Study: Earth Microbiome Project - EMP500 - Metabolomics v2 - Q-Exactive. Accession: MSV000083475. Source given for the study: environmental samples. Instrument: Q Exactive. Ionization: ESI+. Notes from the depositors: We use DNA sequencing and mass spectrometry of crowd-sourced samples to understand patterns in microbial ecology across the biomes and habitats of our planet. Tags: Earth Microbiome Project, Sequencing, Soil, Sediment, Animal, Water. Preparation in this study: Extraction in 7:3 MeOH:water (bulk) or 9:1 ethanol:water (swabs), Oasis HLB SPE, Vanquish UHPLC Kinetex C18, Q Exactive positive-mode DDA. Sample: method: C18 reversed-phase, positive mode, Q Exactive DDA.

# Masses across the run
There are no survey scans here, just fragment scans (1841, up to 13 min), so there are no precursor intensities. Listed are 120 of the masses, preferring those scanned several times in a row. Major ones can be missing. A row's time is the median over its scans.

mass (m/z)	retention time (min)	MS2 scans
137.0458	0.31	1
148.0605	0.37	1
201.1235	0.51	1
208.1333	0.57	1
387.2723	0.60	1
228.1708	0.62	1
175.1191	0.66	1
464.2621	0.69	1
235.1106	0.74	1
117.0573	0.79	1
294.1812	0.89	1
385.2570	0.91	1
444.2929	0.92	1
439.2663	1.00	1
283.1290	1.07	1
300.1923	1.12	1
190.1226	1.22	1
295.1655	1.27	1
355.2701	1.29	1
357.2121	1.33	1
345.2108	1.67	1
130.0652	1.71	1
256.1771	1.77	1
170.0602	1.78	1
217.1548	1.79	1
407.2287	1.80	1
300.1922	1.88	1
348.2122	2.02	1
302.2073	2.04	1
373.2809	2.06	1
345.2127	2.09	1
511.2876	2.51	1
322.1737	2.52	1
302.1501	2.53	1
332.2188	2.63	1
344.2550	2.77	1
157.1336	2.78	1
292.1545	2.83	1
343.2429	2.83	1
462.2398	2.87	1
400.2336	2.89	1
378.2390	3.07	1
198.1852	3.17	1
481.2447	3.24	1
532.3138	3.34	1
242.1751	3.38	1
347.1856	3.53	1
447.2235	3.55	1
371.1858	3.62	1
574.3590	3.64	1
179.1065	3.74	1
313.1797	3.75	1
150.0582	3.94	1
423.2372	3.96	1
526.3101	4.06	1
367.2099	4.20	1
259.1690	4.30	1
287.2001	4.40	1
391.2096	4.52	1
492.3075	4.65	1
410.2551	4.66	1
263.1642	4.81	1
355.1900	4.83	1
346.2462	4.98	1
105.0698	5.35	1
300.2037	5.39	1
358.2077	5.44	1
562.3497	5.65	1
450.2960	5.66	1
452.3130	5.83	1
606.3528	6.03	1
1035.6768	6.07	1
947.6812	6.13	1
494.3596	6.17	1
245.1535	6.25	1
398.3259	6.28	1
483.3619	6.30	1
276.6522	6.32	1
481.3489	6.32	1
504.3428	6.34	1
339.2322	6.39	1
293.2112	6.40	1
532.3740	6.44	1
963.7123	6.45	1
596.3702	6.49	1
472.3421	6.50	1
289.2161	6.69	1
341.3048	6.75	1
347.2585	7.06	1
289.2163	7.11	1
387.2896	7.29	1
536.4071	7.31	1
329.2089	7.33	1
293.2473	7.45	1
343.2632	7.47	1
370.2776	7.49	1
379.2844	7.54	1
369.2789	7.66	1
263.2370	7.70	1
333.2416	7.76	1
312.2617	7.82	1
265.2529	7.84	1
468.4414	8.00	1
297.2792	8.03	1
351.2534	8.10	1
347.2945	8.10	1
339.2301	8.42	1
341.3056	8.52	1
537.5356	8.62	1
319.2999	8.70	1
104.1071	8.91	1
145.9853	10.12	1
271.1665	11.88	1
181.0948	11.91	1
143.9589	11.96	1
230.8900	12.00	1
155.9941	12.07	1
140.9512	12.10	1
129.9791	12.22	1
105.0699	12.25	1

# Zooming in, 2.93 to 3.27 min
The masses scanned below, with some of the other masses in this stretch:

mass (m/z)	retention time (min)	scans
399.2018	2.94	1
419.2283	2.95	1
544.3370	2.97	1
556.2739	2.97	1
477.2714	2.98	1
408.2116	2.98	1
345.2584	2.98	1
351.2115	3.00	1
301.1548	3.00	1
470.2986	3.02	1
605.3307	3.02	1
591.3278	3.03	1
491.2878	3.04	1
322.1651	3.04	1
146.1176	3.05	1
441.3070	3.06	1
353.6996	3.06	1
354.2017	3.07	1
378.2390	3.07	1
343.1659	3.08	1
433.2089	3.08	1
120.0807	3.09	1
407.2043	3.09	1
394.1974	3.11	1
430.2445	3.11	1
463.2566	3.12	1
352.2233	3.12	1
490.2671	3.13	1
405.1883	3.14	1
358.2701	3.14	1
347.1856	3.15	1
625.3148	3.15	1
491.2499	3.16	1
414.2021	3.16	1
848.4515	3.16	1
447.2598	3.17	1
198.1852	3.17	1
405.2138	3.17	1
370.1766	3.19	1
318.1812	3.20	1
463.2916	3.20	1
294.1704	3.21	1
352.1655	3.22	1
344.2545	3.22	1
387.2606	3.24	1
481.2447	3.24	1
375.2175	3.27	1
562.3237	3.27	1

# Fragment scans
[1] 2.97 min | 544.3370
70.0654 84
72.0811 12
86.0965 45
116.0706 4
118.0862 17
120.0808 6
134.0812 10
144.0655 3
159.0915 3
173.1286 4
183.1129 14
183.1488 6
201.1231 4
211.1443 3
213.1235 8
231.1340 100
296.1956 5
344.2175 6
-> Low-mass fragments fit 134.0812 C5H12NO3+, 120.0808 C8H10N+, 118.0862 C5H12NO2+, 86.0965 C5H12N+, 72.0811 C4H10N+, 70.0654 C4H8N+. Formula candidates: C30H46N3O6+, score 0.08. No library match.

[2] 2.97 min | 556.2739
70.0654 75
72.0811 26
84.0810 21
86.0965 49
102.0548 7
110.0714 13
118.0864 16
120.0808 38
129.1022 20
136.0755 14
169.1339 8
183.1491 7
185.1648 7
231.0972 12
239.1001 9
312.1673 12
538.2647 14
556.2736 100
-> Losses from the precursor: H2O to 538.2647. Low-mass fragments fit 169.1339 C9H17N2O+, 136.0755 C8H10NO+, 129.1022 C6H13N2O+, 120.0808 C8H10N+, 118.0864 C5H12NO2+, 110.0714 C5H8N3+, 102.0548 C4H8NO2+, 86.0965 C5H12N+, 84.0810 C5H10N+, 72.0811 C4H10N+, 70.0654 C4H8N+. Formula: undetermined. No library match.

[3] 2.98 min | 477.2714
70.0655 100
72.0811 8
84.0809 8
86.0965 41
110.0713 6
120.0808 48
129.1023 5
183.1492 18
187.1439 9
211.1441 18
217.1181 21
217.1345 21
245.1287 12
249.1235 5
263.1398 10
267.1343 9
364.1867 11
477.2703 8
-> Likely formula C24H36N4O6 ([M+H]+, ion C24H37N4O6+). Likely class: Polypeptides.
Fragment ions: m/z 70.0655 C4H8N+ | m/z 72.0811 C4H10N+ | m/z 84.0809 C5H10N+ | m/z 86.0965 C5H12N+ | m/z 110.0713 C5H8N3+ | m/z 120.0808 C8H10N+ | m/z 129.1023 C6H13N2O+ | m/z 183.1492 C10H19N2O+ | m/z 187.1439 C9H19N2O2+ | m/z 211.1441 C11H19N2O2+ | m/z 217.1181 C9H17N2O4+ | m/z 217.1345 C13H17N2O+ | m/z 245.1287 C14H17N2O2+ | m/z 249.1235 C13H17N2O3+ | m/z 263.1398 C14H19N2O3+ | m/z 267.1343 C13H19N2O4+ | m/z 364.1867 C18H26N3O5+ | m/z 477.2703 precursor

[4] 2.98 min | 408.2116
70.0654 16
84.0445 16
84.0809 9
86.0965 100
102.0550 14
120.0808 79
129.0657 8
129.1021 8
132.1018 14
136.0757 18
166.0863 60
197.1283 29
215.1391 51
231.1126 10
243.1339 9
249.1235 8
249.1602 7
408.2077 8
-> [M+H]+ of C20H29N3O6; a weak lead is Glu-Ile-Phe, CCC(C)C(NC(=O)C(N)CCC(=O)O)C(=O)NC(Cc1ccccc1)C(=O)O or something close to it.
Fragment ions: m/z 70.0654 C4H8N+ | m/z 84.0445 C4H6NO+ | m/z 84.0809 C5H10N+ | m/z 86.0965 C5H12N+ | m/z 102.0550 C4H8NO2+ | m/z 120.0808 C8H10N+ | m/z 129.0657 C5H9N2O2+ | m/z 129.1021 C6H13N2O+ | m/z 132.1018 C6H14NO2+ | m/z 136.0757 C8H10NO+ | m/z 166.0863 C9H12NO2+ | m/z 197.1283 C10H17N2O2+ | m/z 215.1391 C10H19N2O3+ | m/z 231.1126 C13H15N2O2+ | m/z 243.1339 C11H19N2O4+ | m/z 249.1235 C13H17N2O3+ | m/z 249.1602 C14H21N2O2+

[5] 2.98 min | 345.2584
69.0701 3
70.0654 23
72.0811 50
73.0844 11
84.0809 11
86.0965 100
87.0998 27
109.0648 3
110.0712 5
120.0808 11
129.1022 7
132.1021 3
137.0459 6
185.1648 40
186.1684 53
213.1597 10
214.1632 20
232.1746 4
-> Low-mass fragments fit 137.0459 C5H5N4O+, 129.1022 C6H13N2O+, 120.0808 C8H10N+, 86.0965 C5H12N+, 84.0809 C5H10N+, 72.0811 C4H10N+, 70.0654 C4H8N+. Formula: undetermined. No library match.

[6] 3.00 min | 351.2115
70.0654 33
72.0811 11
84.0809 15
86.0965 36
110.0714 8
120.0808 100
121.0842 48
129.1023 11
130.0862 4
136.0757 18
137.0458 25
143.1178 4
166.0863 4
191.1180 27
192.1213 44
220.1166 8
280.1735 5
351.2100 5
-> Low-mass fragments fit 137.0458 C5H5N4O+, 136.0757 C8H10NO+, 129.1023 C6H13N2O+, 120.0808 C8H10N+, 110.0714 C5H8N3+, 86.0965 C5H12N+, 84.0809 C5H10N+, 72.0811 C4H10N+, 70.0654 C4H8N+. Formula: undetermined. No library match.

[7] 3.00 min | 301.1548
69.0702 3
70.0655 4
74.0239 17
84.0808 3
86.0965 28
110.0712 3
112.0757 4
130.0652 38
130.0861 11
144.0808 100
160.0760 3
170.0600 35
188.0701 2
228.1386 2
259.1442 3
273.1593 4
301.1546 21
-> Composition C17H21N2O3+; not identified further.
Fragment ions: m/z 70.0655 C4H8N+ | m/z 74.0239 C2H4NO2+ | m/z 86.0965 C5H12N+ | m/z 130.0652 C9H8N+ | m/z 130.0861 C6H12NO2+ | m/z 144.0808 C10H10N+ | m/z 170.0600 C11H8NO+ | m/z 301.1546 precursor

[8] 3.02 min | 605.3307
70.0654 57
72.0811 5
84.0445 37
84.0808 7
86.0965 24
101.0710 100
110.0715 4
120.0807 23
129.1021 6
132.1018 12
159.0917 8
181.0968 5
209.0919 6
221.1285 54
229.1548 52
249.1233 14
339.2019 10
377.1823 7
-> Tentative composition C29H45N6O8+.
Fragment ions: m/z 70.0654 C4H8N+ | m/z 72.0811 C4H10N+ | m/z 84.0445 C4H6NO+ | m/z 84.0808 C5H10N+ | m/z 86.0965 C5H12N+ | m/z 101.0710 C4H9N2O+ | m/z 110.0715 C5H8N3+ | m/z 120.0807 C8H10N+ | m/z 129.1021 C6H13N2O+ | m/z 132.1018 C6H14NO2+ | m/z 159.0917 C10H11N2+ | m/z 181.0968 C9H13N2O2+ | m/z 209.0919 C10H13N2O3+ | m/z 221.1285 C12H17N2O2+ | m/z 229.1548 C11H21N2O3+ | m/z 249.1233 C13H17N2O3+ | m/z 377.1823 C18H25N4O5+
Structure candidates for C29H44N6O8 [M+H]+, most likely first: 0.11 CCC(C)C(NC(=O)C1CCCN1C(=O)C(CCC(N)=O)NC(=O)C(Cc1ccccc1)NC(=O)C(N)C(C)O)C(=O)O (in silico) | 0.89 not listed

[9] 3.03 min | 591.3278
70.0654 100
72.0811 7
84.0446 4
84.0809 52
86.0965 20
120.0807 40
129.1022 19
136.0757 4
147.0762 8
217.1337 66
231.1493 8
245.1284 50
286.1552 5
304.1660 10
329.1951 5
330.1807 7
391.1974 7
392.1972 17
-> Likely formula C32H42N6O5 ([M+H]+, ion C32H43N6O5+).
Fragment ions: m/z 70.0654 C4H8N+ | m/z 72.0811 C4H10N+ | m/z 84.0446 C4H6NO+ | m/z 84.0809 C5H10N+ | m/z 86.0965 C5H12N+ | m/z 120.0807 C8H10N+ | m/z 129.1022 C6H13N2O+ | m/z 136.0757 C8H10NO+ | m/z 147.0762 C5H11N2O3+ | m/z 217.1337 C13H17N2O+ | m/z 231.1493 C14H19N2O+ | m/z 245.1284 C14H17N2O2+ | m/z 286.1552 C16H20N3O2+ | m/z 304.1660 C16H22N3O3+ | m/z 330.1807 C18H24N3O3+ | m/z 391.1974 C19H27N4O5+ | m/z 392.1972 C23H26N3O3+

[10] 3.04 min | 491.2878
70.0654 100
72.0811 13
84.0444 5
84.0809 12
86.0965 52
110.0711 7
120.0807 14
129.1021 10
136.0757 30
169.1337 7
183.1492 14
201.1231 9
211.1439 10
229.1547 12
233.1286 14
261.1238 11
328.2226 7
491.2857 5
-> Low-mass fragments fit 169.1337 C9H17N2O+, 136.0757 C8H10NO+, 129.1021 C6H13N2O+, 120.0807 C8H10N+, 110.0711 C5H8N3+, 86.0965 C5H12N+, 84.0809 C5H10N+, 84.0444 C4H6NO+, 72.0811 C4H10N+, 70.0654 C4H8N+. Formula candidates: C23H44N2O7P+, score 0.35. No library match.

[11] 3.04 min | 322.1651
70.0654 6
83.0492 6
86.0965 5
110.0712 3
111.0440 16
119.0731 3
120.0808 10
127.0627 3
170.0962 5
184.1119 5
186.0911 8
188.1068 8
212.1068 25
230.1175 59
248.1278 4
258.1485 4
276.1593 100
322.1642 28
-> Likely formula C17H23NO5 ([M+H]+, ion C17H24NO5+).
Fragment ions: m/z 70.0654 C4H8N+ | m/z 83.0492 C5H7O+ | m/z 86.0965 C5H12N+ | m/z 111.0440 C6H7O2+ | m/z 120.0808 C8H10N+ | m/z 170.0962 C12H12N+ | m/z 184.1119 C13H14N+ | m/z 186.0911 C12H12NO+ | m/z 188.1068 C12H14NO+ | m/z 212.1068 C14H14NO+ | m/z 230.1175 C14H16NO2+ | m/z 258.1485 C16H20NO2+ | m/z 276.1593 C16H22NO3+ | m/z 322.1642 precursor

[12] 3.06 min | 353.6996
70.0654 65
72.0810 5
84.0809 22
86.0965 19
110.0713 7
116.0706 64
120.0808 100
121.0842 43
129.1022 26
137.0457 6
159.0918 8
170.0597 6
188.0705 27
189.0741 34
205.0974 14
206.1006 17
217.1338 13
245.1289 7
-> Low-mass fragments fit 137.0457 C5H5N4O+, 129.1022 C6H13N2O+, 120.0808 C8H10N+, 116.0706 C5H10NO2+, 110.0713 C5H8N3+, 86.0965 C5H12N+, 84.0809 C5H10N+, 72.0810 C4H10N+, 70.0654 C4H8N+. Formula: undetermined. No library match.

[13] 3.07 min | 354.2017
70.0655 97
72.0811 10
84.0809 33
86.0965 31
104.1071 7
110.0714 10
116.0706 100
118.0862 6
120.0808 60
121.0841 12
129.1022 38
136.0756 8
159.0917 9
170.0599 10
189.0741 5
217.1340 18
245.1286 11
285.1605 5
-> Low-mass fragments fit 159.0917 C10H11N2+, 136.0756 C8H10NO+, 129.1022 C6H13N2O+, 120.0808 C8H10N+, 118.0862 C5H12NO2+, 116.0706 C5H10NO2+, 110.0714 C5H8N3+, 104.1071 C5H14NO+, 86.0965 C5H12N+, 84.0809 C5H10N+, 72.0811 C4H10N+, 70.0655 C4H8N+. Formula candidates: C17H28N3O5+, score 0.30. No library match.

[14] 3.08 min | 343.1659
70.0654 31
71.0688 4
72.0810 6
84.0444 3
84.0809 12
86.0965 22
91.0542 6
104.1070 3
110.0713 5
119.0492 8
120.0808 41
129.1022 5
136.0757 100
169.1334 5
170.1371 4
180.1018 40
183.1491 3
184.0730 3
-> Likely formula C19H22N2O4 ([M+H]+, ion C19H23N2O4+). Likely class: Carboxylic acids and derivatives.
Fragment ions: m/z 70.0654 C4H8N+ | m/z 72.0810 C4H10N+ | m/z 84.0809 C5H10N+ | m/z 86.0965 C5H12N+ | m/z 91.0542 C7H7+ | m/z 119.0492 C8H7O+ | m/z 120.0808 C8H10N+ | m/z 129.1022 C6H13N2O+ | m/z 136.0757 C8H10NO+ | m/z 169.1334 C9H17N2O+ | m/z 180.1018 C10H14NO2+
Structure candidates for C19H22N2O4 [M+H]+, most likely first: 0.16 COC(=O)C(Cc1ccccc1)NC(=O)C(N)Cc1ccc(O)cc1 (in silico) | 0.84 not listed

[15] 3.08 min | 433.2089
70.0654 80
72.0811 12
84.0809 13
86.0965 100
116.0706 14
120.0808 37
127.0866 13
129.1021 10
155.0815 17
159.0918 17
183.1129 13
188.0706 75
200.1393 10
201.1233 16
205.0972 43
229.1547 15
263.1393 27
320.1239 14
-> [M+H]+ of C21H28N4O6; a weak lead is CCC(C)C(N)C(=O)NC(CC(=O)O)C(=O)NC(Cc1c[nH]c2ccccc12)C(=O)O or something close to it.
Fragment ions: m/z 70.0654 C4H8N+ | m/z 72.0811 C4H10N+ | m/z 84.0809 C5H10N+ | m/z 86.0965 C5H12N+ | m/z 116.0706 C5H10NO2+ | m/z 120.0808 C8H10N+ | m/z 127.0866 C6H11N2O+ | m/z 129.1021 C6H13N2O+ | m/z 155.0815 C7H11N2O2+ | m/z 159.0918 C10H11N2+ | m/z 183.1129 C9H15N2O2+ | m/z 188.0706 C11H10NO2+ | m/z 200.1393 C9H18N3O2+ | m/z 201.1233 C9H17N2O3+ | m/z 205.0972 C11H13N2O2+ | m/z 229.1547 C11H21N2O3+ | m/z 263.1393 C14H19N2O3+ | m/z 320.1239 C15H18N3O5+

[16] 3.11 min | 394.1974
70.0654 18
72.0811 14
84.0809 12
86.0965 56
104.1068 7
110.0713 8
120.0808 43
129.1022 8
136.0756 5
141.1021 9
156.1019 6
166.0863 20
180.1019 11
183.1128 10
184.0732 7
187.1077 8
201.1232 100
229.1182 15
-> Likely formula C19H27N3O6 ([M+H]+, ion C19H28N3O6+). Likely class: Polypeptides.
Fragment ions: m/z 70.0654 C4H8N+ | m/z 72.0811 C4H10N+ | m/z 84.0809 C5H10N+ | m/z 86.0965 C5H12N+ | m/z 104.1068 C5H14NO+ | m/z 110.0713 C5H8N3+ | m/z 120.0808 C8H10N+ | m/z 129.1022 C6H13N2O+ | m/z 136.0756 C8H10NO+ | m/z 141.1021 C7H13N2O+ | m/z 156.1019 C8H14NO2+ | m/z 166.0863 C9H12NO2+ | m/z 180.1019 C10H14NO2+ | m/z 183.1128 C9H15N2O2+ | m/z 187.1077 C8H15N2O3+ | m/z 201.1232 C9H17N2O3+ | m/z 229.1182 C10H17N2O4+
Structure candidates for C19H27N3O6 [M+H]+, most likely first: 0.52 Asp-Ile-Phe, CCC(C)C(NC(=O)C(N)CC(=O)O)C(=O)NC(Cc1ccccc1)C(=O)O | 0.07 Asp-Leu-Phe, CC(C)CC(NC(=O)C(N)CC(=O)O)C(=O)NC(Cc1ccccc1)C(=O)O | 0.41 not listed

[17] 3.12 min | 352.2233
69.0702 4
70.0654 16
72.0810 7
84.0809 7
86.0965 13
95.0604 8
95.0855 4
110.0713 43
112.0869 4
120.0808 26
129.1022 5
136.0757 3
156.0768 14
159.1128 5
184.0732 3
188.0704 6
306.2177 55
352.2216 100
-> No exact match. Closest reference: a known compound, CCCCCCCCC(=O)NC(Cc1c[nH]cn1)C(=O)O ([M+H]+ 296.1969), shifted by +56.0262 (+C3H4O). Likely C18H29N3O4, observed as [M+H]+. The scaffold is a hypothesis.
Fragment ions: m/z 70.0654 C4H8N+ | m/z 72.0810 C4H10N+ | m/z 84.0809 C5H10N+ | m/z 86.0965 C5H12N+ | m/z 95.0604 C5H7N2+ | m/z 110.0713 C5H8N3+ | m/z 112.0869 C5H10N3+ | m/z 120.0808 C8H10N+ | m/z 129.1022 C6H13N2O+ | m/z 136.0757 C8H10NO+ | m/z 156.0768 C6H10N3O2+ | m/z 306.2177 C17H28N3O2+ | m/z 352.2216 precursor

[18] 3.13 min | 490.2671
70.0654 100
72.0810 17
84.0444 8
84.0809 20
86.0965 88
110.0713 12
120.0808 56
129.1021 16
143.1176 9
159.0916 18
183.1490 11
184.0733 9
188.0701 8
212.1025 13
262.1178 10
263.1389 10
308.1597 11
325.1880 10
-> Tentative composition C24H36N5O6+. A better scan would help confirm this.
Fragment ions: m/z 70.0654 C4H8N+ | m/z 72.0810 C4H10N+ | m/z 84.0444 C4H6NO+ | m/z 84.0809 C5H10N+ | m/z 86.0965 C5H12N+ | m/z 110.0713 C5H8N3+ | m/z 120.0808 C8H10N+ | m/z 129.1021 C6H13N2O+ | m/z 143.1176 C7H15N2O+ | m/z 159.0916 C10H11N2+ | m/z 183.1490 C10H19N2O+ | m/z 188.0701 C11H10NO2+ | m/z 212.1025 C9H14N3O3+ | m/z 262.1178 C13H16N3O3+ | m/z 263.1389 C14H19N2O3+ | m/z 308.1597 C15H22N3O4+ | m/z 325.1880 C15H25N4O4+
Structure candidates for C24H35N5O6 [M+H]+, most likely first: 0.11 CCC(C)C(NC(=O)C(N)CC(N)=O)C(=O)N1CCCC1C(=O)NC(Cc1ccccc1)C(=O)O (in silico) | 0.89 not listed

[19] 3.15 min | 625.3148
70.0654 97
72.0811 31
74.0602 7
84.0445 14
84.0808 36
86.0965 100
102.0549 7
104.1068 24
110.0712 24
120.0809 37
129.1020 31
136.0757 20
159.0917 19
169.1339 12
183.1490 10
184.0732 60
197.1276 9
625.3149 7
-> Low-mass fragments fit 169.1339 C9H17N2O+, 159.0917 C10H11N2+, 136.0757 C8H10NO+, 129.1020 C6H13N2O+, 120.0809 C8H10N+, 110.0712 C5H8N3+, 104.1068 C5H14NO+, 102.0549 C4H8NO2+, 86.0965 C5H12N+, 84.0808 C5H10N+, 84.0445 C4H6NO+, 74.0602 C3H8NO+, 72.0811 C4H10N+, 70.0654 C4H8N+. Formula: undetermined. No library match.

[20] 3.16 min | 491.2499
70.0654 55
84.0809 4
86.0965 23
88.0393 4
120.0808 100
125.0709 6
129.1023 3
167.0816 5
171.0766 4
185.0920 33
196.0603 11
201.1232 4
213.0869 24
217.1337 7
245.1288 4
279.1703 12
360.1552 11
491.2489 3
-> Likely formula C24H34N4O7 ([M+H]+, ion C24H35N4O7+).
Fragment ions: m/z 70.0654 C4H8N+ | m/z 86.0965 C5H12N+ | m/z 88.0393 C3H6NO2+ | m/z 120.0808 C8H10N+ | m/z 125.0709 C6H9N2O+ | m/z 167.0816 C8H11N2O2+ | m/z 185.0920 C8H13N2O3+ | m/z 196.0603 C9H10NO4+ | m/z 213.0869 C9H13N2O4+ | m/z 217.1337 C13H17N2O+ | m/z 279.1703 C15H23N2O3+ | m/z 360.1552 C18H22N3O5+ | m/z 491.2489 precursor

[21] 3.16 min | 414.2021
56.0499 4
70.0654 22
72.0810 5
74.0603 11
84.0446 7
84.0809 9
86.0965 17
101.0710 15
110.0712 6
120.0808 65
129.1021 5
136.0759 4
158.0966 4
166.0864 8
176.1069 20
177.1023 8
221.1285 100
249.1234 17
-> [M+H]+ of C22H27N3O5; a weak lead is Thr-Phe-Phe, CC(O)C(N)C(=O)NC(Cc1ccccc1)C(=O)NC(Cc1ccccc1)C(=O)O or something close to it.
Fragment ions: m/z 56.0499 C3H6N+ | m/z 70.0654 C4H8N+ | m/z 72.0810 C4H10N+ | m/z 74.0603 C3H8NO+ | m/z 84.0446 C4H6NO+ | m/z 84.0809 C5H10N+ | m/z 86.0965 C5H12N+ | m/z 101.0710 C4H9N2O+ | m/z 110.0712 C5H8N3+ | m/z 120.0808 C8H10N+ | m/z 129.1021 C6H13N2O+ | m/z 158.0966 C11H12N+ | m/z 166.0864 C9H12NO2+ | m/z 176.1069 C11H14NO+ | m/z 177.1023 C10H13N2O+ | m/z 221.1285 C12H17N2O2+ | m/z 249.1234 C13H17N2O3+

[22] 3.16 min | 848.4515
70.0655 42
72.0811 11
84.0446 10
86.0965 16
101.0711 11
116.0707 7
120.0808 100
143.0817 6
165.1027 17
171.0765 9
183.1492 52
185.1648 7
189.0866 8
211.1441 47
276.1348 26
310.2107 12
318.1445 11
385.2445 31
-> Low-mass fragments fit 171.0765 C7H11N2O3+, 165.1027 C9H13N2O+, 143.0817 C6H11N2O2+, 120.0808 C8H10N+, 116.0707 C5H10NO2+, 101.0711 C4H9N2O+, 86.0965 C5H12N+, 84.0446 C4H6NO+, 72.0811 C4H10N+, 70.0655 C4H8N+. Formula: undetermined. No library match.

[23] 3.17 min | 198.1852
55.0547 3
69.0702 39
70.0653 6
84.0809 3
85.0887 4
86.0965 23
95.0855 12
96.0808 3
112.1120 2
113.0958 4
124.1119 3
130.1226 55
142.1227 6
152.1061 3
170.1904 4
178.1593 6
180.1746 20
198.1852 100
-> Composition C12H24NO+; not identified further. May be an in-source fragment.
Fragment ions: m/z 55.0547 C4H7+ | m/z 69.0702 C5H9+ | m/z 70.0653 C4H8N+ | m/z 84.0809 C5H10N+ | m/z 86.0965 C5H12N+ | m/z 95.0855 C7H11+ | m/z 96.0808 C6H10N+ | m/z 112.1120 C7H14N+ | m/z 113.0958 C7H13O+ | m/z 124.1119 C8H14N+ | m/z 130.1226 C7H16NO+ | m/z 142.1227 C8H16NO+ | m/z 170.1904 C11H24N+ | m/z 180.1746 C12H22N+ | m/z 198.1852 precursor

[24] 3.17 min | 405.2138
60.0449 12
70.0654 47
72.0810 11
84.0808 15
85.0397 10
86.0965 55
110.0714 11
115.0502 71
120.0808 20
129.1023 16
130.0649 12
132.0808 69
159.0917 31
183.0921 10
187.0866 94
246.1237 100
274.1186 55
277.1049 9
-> [M+H]+ of C20H28N4O5; a weak lead is CCC(C)C(NC(=O)C(Cc1c[nH]c2ccccc12)NC(=O)C(N)CO)C(=O)O or something close to it. Likely class: Carboxylic acids and derivatives.
Fragment ions: m/z 60.0449 C2H6NO+ | m/z 70.0654 C4H8N+ | m/z 72.0810 C4H10N+ | m/z 84.0808 C5H10N+ | m/z 85.0397 C3H5N2O+ | m/z 86.0965 C5H12N+ | m/z 110.0714 C5H8N3+ | m/z 115.0502 C4H7N2O2+ | m/z 120.0808 C8H10N+ | m/z 129.1023 C6H13N2O+ | m/z 130.0649 C9H8N+ | m/z 132.0808 C9H10N+ | m/z 159.0917 C10H11N2+ | m/z 183.0921 C12H11N2+ | m/z 187.0866 C11H11N2O+ | m/z 246.1237 C13H16N3O2+ | m/z 274.1186 C14H16N3O3+
Structure candidates for C20H28N4O5 [M+H]+, most likely first: 0.14 CCC(C)C(NC(=O)C(Cc1c[nH]c2ccccc12)NC(=O)C(N)CO)C(=O)O | 0.10 CC(C)CC(NC(=O)C(Cc1c[nH]c2ccccc12)NC(=O)C(N)CO)C(=O)O | 0.76 not listed

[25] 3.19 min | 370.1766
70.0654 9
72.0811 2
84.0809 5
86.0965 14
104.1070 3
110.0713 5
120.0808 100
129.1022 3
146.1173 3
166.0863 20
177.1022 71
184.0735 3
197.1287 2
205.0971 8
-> [M+H]+ of C20H23N3O4; a weak lead is Gly-Phe-Phe, NCC(=O)NC(Cc1ccccc1)C(=O)NC(Cc1ccccc1)C(=O)O or something close to it.
Fragment ions: m/z 70.0654 C4H8N+ | m/z 84.0809 C5H10N+ | m/z 86.0965 C5H12N+ | m/z 110.0713 C5H8N3+ | m/z 120.0808 C8H10N+ | m/z 166.0863 C9H12NO2+ | m/z 177.1022 C10H13N2O+ | m/z 205.0971 C11H13N2O2+

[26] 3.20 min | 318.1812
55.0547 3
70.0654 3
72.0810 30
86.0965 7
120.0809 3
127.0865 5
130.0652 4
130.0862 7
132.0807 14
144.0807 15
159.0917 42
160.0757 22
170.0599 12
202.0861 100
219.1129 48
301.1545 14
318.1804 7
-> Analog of Val-trp (CC(C)C(N)C(=O)NC(Cc1c[nH]c2ccccc12)C(=O)O); mass difference +14.0157, +CH2. Formula C17H23N3O3, [M+H]+. Reads as one more CH2 (methylated form or homolog). Treat the relationship as a lead only.
Fragment ions: m/z 55.0547 C4H7+ | m/z 70.0654 C4H8N+ | m/z 72.0810 C4H10N+ | m/z 86.0965 C5H12N+ | m/z 120.0809 C8H10N+ | m/z 127.0865 C6H11N2O+ | m/z 130.0652 C9H8N+ | m/z 130.0862 C6H12NO2+ | m/z 132.0807 C9H10N+ | m/z 144.0807 C10H10N+ | m/z 159.0917 C10H11N2+ | m/z 160.0757 C10H10NO+ | m/z 170.0599 C11H8NO+ | m/z 202.0861 C12H12NO2+ | m/z 219.1129 C12H15N2O2+ | m/z 301.1545 C17H21N2O3+ | m/z 318.1804 precursor

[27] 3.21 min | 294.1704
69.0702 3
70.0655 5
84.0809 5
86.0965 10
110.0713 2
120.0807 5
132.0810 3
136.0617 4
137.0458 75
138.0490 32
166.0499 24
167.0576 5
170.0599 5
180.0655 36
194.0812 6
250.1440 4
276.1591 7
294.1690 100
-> Composition C16H24NO4+; not identified further. A better scan would help confirm this.

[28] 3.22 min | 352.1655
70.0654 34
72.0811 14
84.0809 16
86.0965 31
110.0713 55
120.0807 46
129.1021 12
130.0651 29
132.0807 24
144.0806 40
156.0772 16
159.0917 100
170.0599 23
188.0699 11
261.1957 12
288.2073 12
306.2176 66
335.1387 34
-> [M+H]+ of C20H21N3O3; a weak lead is Trp-Phe, NC(Cc1c[nH]c2ccccc12)C(=O)NC(Cc1ccccc1)C(=O)O or something close to it.
Fragment ions: m/z 70.0654 C4H8N+ | m/z 72.0811 C4H10N+ | m/z 84.0809 C5H10N+ | m/z 86.0965 C5H12N+ | m/z 110.0713 C5H8N3+ | m/z 120.0807 C8H10N+ | m/z 129.1021 C6H13N2O+ | m/z 130.0651 C9H8N+ | m/z 132.0807 C9H10N+ | m/z 144.0806 C10H10N+ | m/z 156.0772 C6H10N3O2+ | m/z 159.0917 C10H11N2+ | m/z 170.0599 C11H8NO+ | m/z 188.0699 C11H10NO2+ | m/z 335.1387 C20H19N2O3+

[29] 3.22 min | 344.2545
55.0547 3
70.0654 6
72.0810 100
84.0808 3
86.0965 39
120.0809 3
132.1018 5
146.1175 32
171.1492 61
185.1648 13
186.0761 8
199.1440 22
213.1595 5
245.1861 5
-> Likely formula C17H33N3O4 ([M+H]+, ion C17H34N3O4+).
Fragment ions: m/z 70.0654 C4H8N+ | m/z 72.0810 C4H10N+ | m/z 86.0965 C5H12N+ | m/z 132.1018 C6H14NO2+ | m/z 146.1175 C7H16NO2+ | m/z 171.1492 C9H19N2O+ | m/z 185.1648 C10H21N2O+ | m/z 186.0761 C8H12NO4+ | m/z 199.1440 C10H19N2O2+ | m/z 213.1595 C11H21N2O2+ | m/z 245.1861 C12H25N2O3+
Structure candidates for C17H33N3O4 [M+H]+, most likely first: 0.10 CCC(C)C(NC(=O)C(NC(=O)C(N)C(C)C)C(C)C)C(=O)OC (in silico) | 0.90 not listed

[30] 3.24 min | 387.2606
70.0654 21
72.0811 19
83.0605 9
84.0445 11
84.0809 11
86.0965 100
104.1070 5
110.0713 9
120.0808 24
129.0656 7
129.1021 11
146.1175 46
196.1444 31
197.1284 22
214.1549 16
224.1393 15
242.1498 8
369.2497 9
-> Likely formula C18H34N4O5 ([M+H]+, ion C18H35N4O5+).
Fragment ions: m/z 70.0654 C4H8N+ | m/z 72.0811 C4H10N+ | m/z 83.0605 C4H7N2+ | m/z 84.0445 C4H6NO+ | m/z 84.0809 C5H10N+ | m/z 86.0965 C5H12N+ | m/z 104.1070 C5H14NO+ | m/z 110.0713 C5H8N3+ | m/z 120.0808 C8H10N+ | m/z 129.0656 C5H9N2O2+ | m/z 129.1021 C6H13N2O+ | m/z 146.1175 C7H16NO2+ | m/z 196.1444 C10H18N3O+ | m/z 197.1284 C10H17N2O2+ | m/z 214.1549 C10H20N3O2+ | m/z 224.1393 C11H18N3O2+ | m/z 242.1498 C11H20N3O3+ | m/z 369.2497 C18H33N4O4+

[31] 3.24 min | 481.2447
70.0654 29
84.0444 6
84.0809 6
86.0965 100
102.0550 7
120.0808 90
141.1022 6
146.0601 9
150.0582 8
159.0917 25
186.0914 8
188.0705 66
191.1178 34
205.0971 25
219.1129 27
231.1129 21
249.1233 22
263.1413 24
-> Tentative composition C26H33N4O5+. A better scan would help confirm this.
Fragment ions: m/z 70.0654 C4H8N+ | m/z 84.0444 C4H6NO+ | m/z 84.0809 C5H10N+ | m/z 86.0965 C5H12N+ | m/z 102.0550 C4H8NO2+ | m/z 120.0808 C8H10N+ | m/z 141.1022 C7H13N2O+ | m/z 146.0601 C9H8NO+ | m/z 159.0917 C10H11N2+ | m/z 186.0914 C12H12NO+ | m/z 188.0705 C11H10NO2+ | m/z 191.1178 C11H15N2O+ | m/z 205.0971 C11H13N2O2+ | m/z 219.1129 C12H15N2O2+ | m/z 231.1129 C13H15N2O2+ | m/z 249.1233 C13H17N2O3+ | m/z 263.1413 C17H17N3+•
Structure candidates for C26H32N4O5 [M+H]+, most likely first: 0.26 CCC(C)C(NC(=O)C(N)Cc1ccc(O)cc1)C(=O)NC(Cc1c[nH]c2ccccc12)C(=O)O | 0.03 CC(C)CC(NC(=O)C(N)Cc1ccc(O)cc1)C(=O)NC(Cc1c[nH]c2ccccc12)C(=O)O | 0.71 not listed

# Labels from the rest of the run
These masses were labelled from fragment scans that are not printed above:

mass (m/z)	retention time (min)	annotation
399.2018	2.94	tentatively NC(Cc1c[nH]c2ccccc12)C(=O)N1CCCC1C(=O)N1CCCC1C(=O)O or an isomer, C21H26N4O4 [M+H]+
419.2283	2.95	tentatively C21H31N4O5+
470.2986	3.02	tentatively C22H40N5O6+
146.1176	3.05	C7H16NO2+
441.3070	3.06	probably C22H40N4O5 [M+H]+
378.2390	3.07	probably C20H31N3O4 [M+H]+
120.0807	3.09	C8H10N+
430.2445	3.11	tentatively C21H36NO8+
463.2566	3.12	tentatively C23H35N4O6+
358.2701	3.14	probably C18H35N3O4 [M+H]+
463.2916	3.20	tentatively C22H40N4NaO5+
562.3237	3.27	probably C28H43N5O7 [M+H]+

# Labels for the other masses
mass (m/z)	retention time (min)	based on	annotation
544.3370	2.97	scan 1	no label
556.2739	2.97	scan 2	no label
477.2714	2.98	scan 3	probably C24H36N4O6 [M+H]+
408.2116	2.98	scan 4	tentatively Glu-Ile-Phe or an isomer, C20H29N3O6 [M+H]+
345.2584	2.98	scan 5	no label
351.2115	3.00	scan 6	no label
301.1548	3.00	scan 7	C17H21N2O3+
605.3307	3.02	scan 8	tentatively C29H45N6O8+
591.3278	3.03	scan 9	probably C32H42N6O5 [M+H]+
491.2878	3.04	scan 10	no label
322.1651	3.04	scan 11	probably C17H23NO5 [M+H]+
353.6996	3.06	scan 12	no label
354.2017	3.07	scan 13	no label
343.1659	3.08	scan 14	probably C19H22N2O4 [M+H]+
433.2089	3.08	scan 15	tentatively CCC(C)C(N)C(=O)NC(CC(=O)O)C(=O)NC(Cc1c[nH]c2ccccc12)C(=O)O or an isomer, C21H28N4O6 [M+H]+
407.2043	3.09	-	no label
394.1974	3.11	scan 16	probably C19H27N3O6 [M+H]+
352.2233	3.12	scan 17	probably C18H29N3O4 [M+H]+
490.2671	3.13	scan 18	tentatively C24H36N5O6+
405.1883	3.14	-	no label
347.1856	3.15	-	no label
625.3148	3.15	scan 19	no label
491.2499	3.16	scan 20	probably C24H34N4O7 [M+H]+
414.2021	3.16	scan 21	tentatively Thr-Phe-Phe or an isomer, C22H27N3O5 [M+H]+
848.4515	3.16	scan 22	no label
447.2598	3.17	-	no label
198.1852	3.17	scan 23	C12H24NO+
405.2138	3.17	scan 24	tentatively CCC(C)C(NC(=O)C(Cc1c[nH]c2ccccc12)NC(=O)C(N)CO)C(=O)O or an isomer, C20H28N4O5 [M+H]+
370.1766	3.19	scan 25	tentatively Gly-Phe-Phe or an isomer, C20H23N3O4 [M+H]+
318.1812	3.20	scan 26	probably C17H23N3O3 [M+H]+
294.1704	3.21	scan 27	probably C16H24NO4+
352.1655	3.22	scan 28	tentatively Trp-Phe or an isomer, C20H21N3O3 [M+H]+
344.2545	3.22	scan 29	probably C17H33N3O4 [M+H]+
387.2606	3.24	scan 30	probably C18H34N4O5 [M+H]+
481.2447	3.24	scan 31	tentatively C26H33N4O5+
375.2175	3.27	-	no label